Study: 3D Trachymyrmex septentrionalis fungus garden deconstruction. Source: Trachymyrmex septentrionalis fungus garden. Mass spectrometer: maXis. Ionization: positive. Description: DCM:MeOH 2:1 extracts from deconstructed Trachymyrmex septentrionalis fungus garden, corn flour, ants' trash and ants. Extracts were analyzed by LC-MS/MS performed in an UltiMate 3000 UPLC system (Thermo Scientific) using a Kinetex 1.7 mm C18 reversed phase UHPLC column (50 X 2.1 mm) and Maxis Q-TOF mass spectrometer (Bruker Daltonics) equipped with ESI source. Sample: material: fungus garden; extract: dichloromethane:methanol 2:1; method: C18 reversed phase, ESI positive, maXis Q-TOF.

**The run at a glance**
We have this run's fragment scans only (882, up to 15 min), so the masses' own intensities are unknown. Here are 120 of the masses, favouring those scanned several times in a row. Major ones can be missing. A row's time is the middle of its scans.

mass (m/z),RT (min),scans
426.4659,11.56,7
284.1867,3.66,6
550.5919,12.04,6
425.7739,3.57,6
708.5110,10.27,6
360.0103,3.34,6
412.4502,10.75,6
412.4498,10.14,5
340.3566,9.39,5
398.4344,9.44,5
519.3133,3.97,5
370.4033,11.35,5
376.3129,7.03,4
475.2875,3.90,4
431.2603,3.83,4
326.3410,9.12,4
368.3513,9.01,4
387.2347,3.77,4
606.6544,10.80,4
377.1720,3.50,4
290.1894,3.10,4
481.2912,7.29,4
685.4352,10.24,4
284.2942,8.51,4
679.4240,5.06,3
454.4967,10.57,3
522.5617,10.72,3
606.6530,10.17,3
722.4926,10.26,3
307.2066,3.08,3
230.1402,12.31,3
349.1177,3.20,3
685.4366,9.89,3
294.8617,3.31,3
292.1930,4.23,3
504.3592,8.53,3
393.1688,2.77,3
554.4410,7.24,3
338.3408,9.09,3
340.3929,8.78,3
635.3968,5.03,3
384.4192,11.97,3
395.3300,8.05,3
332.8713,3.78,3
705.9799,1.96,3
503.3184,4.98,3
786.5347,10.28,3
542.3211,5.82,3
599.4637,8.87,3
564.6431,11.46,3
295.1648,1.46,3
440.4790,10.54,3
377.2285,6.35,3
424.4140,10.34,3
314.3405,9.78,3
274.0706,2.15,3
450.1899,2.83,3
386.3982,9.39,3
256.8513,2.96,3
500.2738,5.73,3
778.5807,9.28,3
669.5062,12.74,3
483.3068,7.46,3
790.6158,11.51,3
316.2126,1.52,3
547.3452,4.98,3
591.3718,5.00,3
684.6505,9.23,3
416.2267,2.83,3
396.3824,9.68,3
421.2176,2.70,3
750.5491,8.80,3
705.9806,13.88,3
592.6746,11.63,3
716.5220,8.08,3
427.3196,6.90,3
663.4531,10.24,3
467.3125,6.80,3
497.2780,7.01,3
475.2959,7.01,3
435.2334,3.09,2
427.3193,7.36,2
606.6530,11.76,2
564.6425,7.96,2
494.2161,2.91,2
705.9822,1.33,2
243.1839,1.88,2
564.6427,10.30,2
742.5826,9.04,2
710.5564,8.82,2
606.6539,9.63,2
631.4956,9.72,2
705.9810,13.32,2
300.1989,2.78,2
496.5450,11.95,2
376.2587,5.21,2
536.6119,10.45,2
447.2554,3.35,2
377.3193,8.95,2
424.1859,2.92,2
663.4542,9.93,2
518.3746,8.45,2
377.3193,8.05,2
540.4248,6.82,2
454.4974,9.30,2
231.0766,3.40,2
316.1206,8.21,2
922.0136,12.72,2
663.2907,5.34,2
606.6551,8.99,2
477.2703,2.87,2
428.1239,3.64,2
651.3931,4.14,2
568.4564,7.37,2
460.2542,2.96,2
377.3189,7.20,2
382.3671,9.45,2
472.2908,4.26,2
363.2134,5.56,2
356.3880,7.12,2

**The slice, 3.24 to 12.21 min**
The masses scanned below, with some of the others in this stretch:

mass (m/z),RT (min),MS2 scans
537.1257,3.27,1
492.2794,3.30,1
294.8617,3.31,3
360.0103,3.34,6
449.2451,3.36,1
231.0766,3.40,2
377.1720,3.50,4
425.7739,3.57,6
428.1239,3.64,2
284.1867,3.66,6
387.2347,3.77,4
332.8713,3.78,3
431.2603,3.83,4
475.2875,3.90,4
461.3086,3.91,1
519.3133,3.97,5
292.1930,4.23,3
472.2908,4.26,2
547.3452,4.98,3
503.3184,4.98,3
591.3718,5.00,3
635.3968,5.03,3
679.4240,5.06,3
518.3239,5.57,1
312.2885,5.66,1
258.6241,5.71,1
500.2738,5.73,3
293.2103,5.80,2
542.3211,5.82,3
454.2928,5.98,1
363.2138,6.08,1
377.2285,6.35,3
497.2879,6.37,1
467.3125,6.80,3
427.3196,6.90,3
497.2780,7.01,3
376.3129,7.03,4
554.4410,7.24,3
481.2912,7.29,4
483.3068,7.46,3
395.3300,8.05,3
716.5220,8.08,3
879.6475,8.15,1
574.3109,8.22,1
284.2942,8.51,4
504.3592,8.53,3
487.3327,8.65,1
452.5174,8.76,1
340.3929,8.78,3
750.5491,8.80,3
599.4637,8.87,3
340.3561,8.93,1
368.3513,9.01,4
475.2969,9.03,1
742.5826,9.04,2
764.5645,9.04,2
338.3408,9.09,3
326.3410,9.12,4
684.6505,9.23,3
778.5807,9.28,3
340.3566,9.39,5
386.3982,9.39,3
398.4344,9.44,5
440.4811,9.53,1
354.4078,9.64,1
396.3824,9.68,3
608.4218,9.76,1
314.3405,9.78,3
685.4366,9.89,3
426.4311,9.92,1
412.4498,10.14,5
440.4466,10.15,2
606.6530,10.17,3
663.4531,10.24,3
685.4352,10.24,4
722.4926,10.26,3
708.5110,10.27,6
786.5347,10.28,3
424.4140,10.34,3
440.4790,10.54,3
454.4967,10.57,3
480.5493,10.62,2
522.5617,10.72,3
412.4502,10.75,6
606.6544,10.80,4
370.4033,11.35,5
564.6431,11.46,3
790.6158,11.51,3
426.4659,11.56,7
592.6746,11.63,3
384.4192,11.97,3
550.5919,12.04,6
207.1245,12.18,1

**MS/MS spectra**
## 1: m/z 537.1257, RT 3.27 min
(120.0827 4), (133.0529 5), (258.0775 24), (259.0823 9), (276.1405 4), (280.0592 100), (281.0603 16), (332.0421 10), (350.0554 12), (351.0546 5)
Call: Ion formula probably C28H22N2NaO8+. Another ion of the same compound would help confirm this.
Assigned peaks:
  m/z 258.0775 C14H12NO4+
  m/z 276.1405 C19H18NO+
  m/z 280.0592 C14H11NNaO4+
  m/z 332.0421 C15H10NO8+

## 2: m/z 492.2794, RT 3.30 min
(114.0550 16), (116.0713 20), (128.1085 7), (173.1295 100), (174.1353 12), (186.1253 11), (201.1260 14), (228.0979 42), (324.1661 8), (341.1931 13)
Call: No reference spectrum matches. No confident formula. Fragments with one fitting formula: 128.1085 C7H14NO+, 116.0713 C5H10NO2+, 114.0550 C5H8NO2+.

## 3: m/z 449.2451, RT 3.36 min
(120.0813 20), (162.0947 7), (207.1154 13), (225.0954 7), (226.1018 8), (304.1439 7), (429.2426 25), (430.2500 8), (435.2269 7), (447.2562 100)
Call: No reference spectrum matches. No confident formula. Mass differences fit HF to 429.2426. Fragments with one fitting formula: 120.0813 C8H10N+.

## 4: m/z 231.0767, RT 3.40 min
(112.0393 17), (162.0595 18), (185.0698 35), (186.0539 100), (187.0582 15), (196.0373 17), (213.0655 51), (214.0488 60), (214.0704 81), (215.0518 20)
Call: Ion formula probably C12H11N2O3+. The call may need more than this one scan.

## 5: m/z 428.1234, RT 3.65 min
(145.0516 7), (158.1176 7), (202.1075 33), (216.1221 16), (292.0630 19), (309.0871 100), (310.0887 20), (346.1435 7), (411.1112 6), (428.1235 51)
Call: Ion formula probably C24H18N3O5+.
Assigned peaks:
  m/z 292.0630 C17H10NO4+
  m/z 309.0871 C17H13N2O4+
  m/z 428.1235 precursor

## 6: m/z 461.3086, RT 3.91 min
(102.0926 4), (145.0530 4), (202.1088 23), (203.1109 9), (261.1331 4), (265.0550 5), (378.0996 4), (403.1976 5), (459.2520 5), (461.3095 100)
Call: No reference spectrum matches. No confident formula. Fragments with one fitting formula: 102.0926 C5H12NO+.

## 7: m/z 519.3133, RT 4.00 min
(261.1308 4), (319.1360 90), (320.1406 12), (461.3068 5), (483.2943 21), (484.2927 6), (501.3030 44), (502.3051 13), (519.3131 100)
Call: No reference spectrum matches. Candidate ion formulas, none certain: C33H43O5+, score 0.53. Under C33H43O5+: assigned product ions: 501.3030 C33H41O4+, 483.2943 C33H39O3+, 461.3068 C31H41O3+, 319.1360 C21H19O3+. Mass differences fit H2O to 501.3030, 2 H2O to 483.2943.

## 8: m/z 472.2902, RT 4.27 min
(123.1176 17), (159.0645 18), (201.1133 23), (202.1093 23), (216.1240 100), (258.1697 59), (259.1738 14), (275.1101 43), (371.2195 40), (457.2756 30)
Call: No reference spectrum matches. No confident formula. Fragments with one fitting formula: 123.1176 C9H15+.

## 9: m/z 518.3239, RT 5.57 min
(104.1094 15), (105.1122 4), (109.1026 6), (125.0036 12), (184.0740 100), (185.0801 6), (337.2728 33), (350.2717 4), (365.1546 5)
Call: A weak lead: LPC 18:3, C26H48NO7P, [M+H]+.
Assigned peaks:
  m/z 109.1026 C8H13+
  m/z 184.0740 C5H15NO4P+
  m/z 337.2728 C21H37O3+
  m/z 350.2717 C21H36NO3+

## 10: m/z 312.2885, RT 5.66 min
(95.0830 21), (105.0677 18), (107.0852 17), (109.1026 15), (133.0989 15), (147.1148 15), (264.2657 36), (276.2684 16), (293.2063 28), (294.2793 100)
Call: The ion is C19H38NO2+.

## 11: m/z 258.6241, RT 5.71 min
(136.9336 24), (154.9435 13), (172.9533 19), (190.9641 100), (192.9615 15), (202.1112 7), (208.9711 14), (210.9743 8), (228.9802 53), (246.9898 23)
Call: Reads as inorganic or metal-containing ion.

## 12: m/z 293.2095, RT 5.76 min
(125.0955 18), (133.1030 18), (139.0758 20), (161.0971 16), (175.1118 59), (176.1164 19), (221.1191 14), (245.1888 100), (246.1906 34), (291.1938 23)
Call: The ion is C18H29O3+.

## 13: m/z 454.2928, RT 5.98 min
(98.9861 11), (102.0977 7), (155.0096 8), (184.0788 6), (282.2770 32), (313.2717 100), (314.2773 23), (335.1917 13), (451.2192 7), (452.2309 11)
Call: The ion is C21H45NO7P+. A better scan would help confirm this.

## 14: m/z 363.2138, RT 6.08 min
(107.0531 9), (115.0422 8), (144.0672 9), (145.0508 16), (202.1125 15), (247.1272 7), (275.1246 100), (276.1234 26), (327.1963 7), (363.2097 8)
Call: Ion formula probably C19H32NaO5+. Another ion of the same compound would help confirm this.
Assigned peaks:
  m/z 145.0508 C6H9O4+
  m/z 275.1246 C14H20NaO4+ (loss of C5H12O)

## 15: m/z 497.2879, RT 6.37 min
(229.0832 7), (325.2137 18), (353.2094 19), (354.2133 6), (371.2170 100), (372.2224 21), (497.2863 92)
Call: Ion formula probably C28H42NaO6+. Another ion of the same compound would help confirm this.

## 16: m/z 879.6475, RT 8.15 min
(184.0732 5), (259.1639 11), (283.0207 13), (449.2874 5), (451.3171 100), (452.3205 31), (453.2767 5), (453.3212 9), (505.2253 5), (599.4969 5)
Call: Ion formula probably C56H88NaO6+. Another ion of the same compound would help confirm this.
Assigned peaks:
  m/z 283.0207 C13H8NaO6+
  m/z 451.3171 C28H44NaO3+
  m/z 453.2767 C30H38NaO2+

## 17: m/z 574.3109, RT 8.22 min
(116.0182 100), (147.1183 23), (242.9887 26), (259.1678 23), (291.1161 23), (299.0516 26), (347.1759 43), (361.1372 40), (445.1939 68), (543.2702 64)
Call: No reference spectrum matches. No confident formula. Mass differences fit CH5N to 543.2702. Fragments with one fitting formula: 147.1183 C11H15+.

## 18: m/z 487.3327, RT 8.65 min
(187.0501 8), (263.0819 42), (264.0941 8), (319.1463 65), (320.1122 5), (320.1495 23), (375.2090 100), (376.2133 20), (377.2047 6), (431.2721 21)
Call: C30H48O3P+; most likely C30H47O3P as [M+H]+. No structure assigned. A better scan would help confirm this.
Assigned peaks:
  m/z 319.1463 C18H24O3P+
  m/z 375.2090 C22H32O3P+
  m/z 431.2721 C26H40O3P+ (loss of C4H8)
Ranked candidates for C30H47O3P [M+H]+:
  bis(2,4-ditert-butylphenyl) ethyl phosphite, CCOP(Oc1ccc(C(C)(C)C)cc1C(C)(C)C)Oc1ccc(C(C)(C)C)cc1C(C)(C)C, p=15%
  not listed, p=85%

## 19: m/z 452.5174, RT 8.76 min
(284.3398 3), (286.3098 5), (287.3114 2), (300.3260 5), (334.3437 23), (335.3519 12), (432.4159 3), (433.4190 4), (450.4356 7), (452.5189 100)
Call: Ion formula probably C31H66N+. A better scan would help confirm this.

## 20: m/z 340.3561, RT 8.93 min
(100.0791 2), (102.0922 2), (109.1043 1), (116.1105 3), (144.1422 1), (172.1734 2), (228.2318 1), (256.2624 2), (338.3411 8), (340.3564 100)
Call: Ion formula probably C22H46NO+.

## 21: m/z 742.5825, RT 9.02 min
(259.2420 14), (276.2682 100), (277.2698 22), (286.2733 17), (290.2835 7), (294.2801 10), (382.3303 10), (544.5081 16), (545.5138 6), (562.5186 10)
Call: Lipid HexCer 36:2;O3 (C42H79NO9, [M+H]+); chains and positions are not fixed.
Assigned peaks:
  m/z 259.2420 C19H31+
  m/z 276.2682 C19H34N+
  m/z 286.2733 C17H36NO2+
  m/z 290.2835 C20H36N+
  m/z 294.2801 C19H36NO+
  m/z 382.3303 C23H44NO3+
  m/z 562.5186 C36H68NO3+

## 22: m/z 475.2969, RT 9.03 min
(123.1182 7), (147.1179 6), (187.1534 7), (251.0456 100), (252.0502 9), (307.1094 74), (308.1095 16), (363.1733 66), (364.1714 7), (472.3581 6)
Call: C28H44O4P+; most likely C28H43O4P as [M+H]+. No structure assigned. A better scan would help confirm this.
Assigned peaks:
  m/z 123.1182 C9H15+
  m/z 147.1179 C11H15+
  m/z 307.1094 C16H20O4P+
  m/z 363.1733 C20H28O4P+
Ranked candidates for C28H43O4P [M+H]+:
  CC(C)(C)CC(C)(C)c1ccc(OP(=O)(O)Oc2ccc(C(C)(C)CC(C)(C)C)cc2)cc1, p=21%
  bis(4-tert-butylphenyl) 2-ethylhexyl phosphate, CCCCC(CC)COP(=O)(Oc1ccc(C(C)(C)C)cc1)Oc1ccc(C(C)(C)C)cc1, p=13%
  bis(2,4-ditert-butylphenyl) hydrogen phosphate, CC(C)(C)c1ccc(OP(=O)(O)Oc2ccc(C(C)(C)C)cc2C(C)(C)C)c(C(C)(C)C)c1, p=6%
  bis(4-octylphenyl) hydrogen phosphate, CCCCCCCCc1ccc(OP(=O)(O)Oc2ccc(CCCCCCCC)cc2)cc1, p=3%
  2-hexyldecyl diphenyl phosphate, CCCCCCCCC(CCCCCC)COP(=O)(Oc1ccccc1)Oc1ccccc1, p=3%
  not listed, p=54%

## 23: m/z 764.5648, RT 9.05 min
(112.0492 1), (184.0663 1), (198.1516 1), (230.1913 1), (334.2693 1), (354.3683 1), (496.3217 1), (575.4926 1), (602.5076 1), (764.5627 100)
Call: Comes out with scan 21, and together they fit one molecule, C42H79NO9, as [M+H]+ there and [M+Na]+ here. That would make the ion C42H79NNaO9+.
Assigned peaks:
  m/z 230.1913 C16H24N+
  m/z 764.5627 precursor

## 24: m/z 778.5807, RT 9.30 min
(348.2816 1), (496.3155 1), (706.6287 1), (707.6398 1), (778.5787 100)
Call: Ion formula probably C43H81NNaO9+. A better scan would help confirm this.

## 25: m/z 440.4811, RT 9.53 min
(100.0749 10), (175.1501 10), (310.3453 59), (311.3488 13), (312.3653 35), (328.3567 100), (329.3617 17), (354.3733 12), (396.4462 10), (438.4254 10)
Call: Ion formula probably C29H62NO+.
Assigned peaks:
  m/z 312.3653 C21H46N+
  m/z 328.3567 C21H46NO+
  m/z 354.3733 C23H48NO+ (loss of C6H14)

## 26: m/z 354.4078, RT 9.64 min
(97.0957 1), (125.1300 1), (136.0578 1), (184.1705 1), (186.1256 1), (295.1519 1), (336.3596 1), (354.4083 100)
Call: Ion formula probably C24H52N+. A better scan would help confirm this.

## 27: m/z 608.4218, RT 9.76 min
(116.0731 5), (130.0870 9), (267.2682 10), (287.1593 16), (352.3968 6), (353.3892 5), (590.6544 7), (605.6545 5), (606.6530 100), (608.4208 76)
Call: Ion formula probably C36H60NNaO3P+. Another ion of the same compound would help confirm this.

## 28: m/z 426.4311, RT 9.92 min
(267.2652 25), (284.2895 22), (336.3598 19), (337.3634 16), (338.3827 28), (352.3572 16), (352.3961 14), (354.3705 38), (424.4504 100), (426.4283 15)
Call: Ion formula probably C27H56NO2+. A better scan would help confirm this. Much of the strong signal is not assigned to this ion.

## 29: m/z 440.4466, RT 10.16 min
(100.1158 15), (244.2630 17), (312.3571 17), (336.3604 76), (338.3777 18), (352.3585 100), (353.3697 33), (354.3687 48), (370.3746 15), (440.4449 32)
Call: Ion formula probably C28H58NO2+.

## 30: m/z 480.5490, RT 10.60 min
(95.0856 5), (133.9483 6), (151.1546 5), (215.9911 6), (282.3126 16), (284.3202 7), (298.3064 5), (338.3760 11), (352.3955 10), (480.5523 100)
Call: Ion formula probably C33H70N+. A better scan would help confirm this.

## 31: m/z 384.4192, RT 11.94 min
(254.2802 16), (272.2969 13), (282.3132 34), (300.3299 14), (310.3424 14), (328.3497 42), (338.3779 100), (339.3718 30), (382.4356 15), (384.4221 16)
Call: The ion is C25H54NO+. A better scan would help confirm this.

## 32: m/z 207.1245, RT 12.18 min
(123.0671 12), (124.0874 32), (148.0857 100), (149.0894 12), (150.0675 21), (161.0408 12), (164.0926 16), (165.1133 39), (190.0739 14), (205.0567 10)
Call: The ion is C10H15N4O+. A better scan would help confirm this.

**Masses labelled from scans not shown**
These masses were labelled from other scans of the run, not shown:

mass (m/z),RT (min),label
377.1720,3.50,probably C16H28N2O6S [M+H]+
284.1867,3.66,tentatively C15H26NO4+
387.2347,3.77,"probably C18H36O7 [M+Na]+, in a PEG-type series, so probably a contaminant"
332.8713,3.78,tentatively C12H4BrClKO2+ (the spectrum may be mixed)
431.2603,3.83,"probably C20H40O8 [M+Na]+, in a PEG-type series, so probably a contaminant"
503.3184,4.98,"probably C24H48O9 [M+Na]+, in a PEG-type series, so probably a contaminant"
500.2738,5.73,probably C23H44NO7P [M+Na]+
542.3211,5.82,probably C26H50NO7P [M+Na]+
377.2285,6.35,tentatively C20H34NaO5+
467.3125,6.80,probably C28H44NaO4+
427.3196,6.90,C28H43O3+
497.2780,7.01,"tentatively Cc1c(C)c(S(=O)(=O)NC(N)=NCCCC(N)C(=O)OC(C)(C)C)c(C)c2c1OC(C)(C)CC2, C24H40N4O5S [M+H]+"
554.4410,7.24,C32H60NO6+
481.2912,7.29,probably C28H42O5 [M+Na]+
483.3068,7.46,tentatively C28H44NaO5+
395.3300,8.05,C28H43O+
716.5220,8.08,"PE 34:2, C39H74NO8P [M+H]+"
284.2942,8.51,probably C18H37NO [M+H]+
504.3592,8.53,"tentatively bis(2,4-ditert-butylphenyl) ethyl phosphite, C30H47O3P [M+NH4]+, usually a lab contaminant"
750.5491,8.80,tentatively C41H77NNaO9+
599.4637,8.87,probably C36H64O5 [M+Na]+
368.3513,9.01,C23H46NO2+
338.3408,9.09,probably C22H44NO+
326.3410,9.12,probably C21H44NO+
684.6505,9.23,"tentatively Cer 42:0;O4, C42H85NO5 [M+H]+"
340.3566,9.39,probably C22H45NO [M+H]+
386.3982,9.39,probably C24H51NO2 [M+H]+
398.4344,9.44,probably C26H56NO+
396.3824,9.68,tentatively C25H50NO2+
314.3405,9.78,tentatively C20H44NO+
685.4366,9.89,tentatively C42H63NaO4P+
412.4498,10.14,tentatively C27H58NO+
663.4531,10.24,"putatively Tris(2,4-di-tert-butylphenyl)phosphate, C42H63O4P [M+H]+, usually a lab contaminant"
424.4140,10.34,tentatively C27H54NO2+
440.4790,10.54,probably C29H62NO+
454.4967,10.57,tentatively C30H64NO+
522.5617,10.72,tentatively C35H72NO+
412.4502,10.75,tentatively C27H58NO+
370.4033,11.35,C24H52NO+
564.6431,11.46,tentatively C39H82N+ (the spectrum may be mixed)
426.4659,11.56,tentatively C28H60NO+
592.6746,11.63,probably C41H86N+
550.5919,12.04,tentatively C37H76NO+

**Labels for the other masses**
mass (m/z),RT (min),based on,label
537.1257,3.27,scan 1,tentatively C28H22N2NaO8+
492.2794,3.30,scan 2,unknown
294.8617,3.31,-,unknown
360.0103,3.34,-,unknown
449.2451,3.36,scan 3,unknown
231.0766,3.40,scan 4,tentatively C12H11N2O3+
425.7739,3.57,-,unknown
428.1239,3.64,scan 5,tentatively C24H18N3O5+
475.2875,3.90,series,"likely an ethoxylated polymer, one of a series 44.026 Da apart in neutral mass"
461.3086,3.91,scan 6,unknown
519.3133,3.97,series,"likely an ethoxylated polymer, one of a series 44.026 Da apart in neutral mass"
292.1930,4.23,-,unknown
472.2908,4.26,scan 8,unknown
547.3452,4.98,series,"likely an ethoxylated polymer, one of a series 44.026 Da apart in neutral mass"
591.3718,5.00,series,"likely an ethoxylated polymer, one of a series 44.026 Da apart in neutral mass"
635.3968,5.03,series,"likely an ethoxylated polymer, one of a series 44.026 Da apart in neutral mass"
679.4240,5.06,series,"likely an ethoxylated polymer, one of a series 44.026 Da apart in neutral mass"
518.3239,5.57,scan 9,"tentatively LPC 18:3, C26H48NO7P [M+H]+"
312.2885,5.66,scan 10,probably C19H38NO2+
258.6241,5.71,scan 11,probably an inorganic or metal-containing ion
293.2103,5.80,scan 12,probably C18H29O3+
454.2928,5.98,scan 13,probably C21H45NO7P+
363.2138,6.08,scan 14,tentatively C19H32NaO5+
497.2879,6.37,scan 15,tentatively C28H42NaO6+
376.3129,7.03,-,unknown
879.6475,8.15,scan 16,tentatively C56H88NaO6+
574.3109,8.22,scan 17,unknown
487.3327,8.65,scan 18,probably C30H47O3P [M+H]+
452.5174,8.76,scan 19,tentatively C31H66N+
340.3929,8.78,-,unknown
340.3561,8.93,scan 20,tentatively C22H46NO+
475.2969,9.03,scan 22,probably C28H43O4P [M+H]+
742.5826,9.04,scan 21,"HexCer 36:2;O3, C42H79NO9 [M+H]+"
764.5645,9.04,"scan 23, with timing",probably [M+Na]+ of the molecule that gives 742.5826 (HexCer 36:2;O3)
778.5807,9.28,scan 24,tentatively C43H81NNaO9+
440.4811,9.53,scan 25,tentatively C29H62NO+
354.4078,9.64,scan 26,tentatively C24H52N+
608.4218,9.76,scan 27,tentatively C36H60NNaO3P+
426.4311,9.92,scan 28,tentatively C27H56NO2+ (the spectrum may be mixed)
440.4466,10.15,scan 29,tentatively C28H58NO2+
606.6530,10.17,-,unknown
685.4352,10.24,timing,"probably [M+Na]+ of the molecule that gives 663.4531 (putatively Tris(2,4-di-tert-butylphenyl)phosphate), usually a lab contaminant"
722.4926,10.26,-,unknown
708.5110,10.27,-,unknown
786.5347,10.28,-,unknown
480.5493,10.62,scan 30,tentatively C33H70N+
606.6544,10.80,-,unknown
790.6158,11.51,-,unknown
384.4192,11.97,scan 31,probably C25H54NO+
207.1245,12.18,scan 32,probably C10H15N4O+

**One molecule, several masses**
- At 9.04 min, 2 masses probably come from one molecule, HexCer 36:2;O3 (C42H79NO9): 742.5826 [M+H]+ and 764.5645 [M+Na]+.
- At 10.24 min, 2 masses probably come from one molecule, putatively Tris(2,4-di-tert-butylphenyl)phosphate (C42H63O4P), usually a lab contaminant: 663.4531 [M+H]+ and 685.4352 [M+Na]+.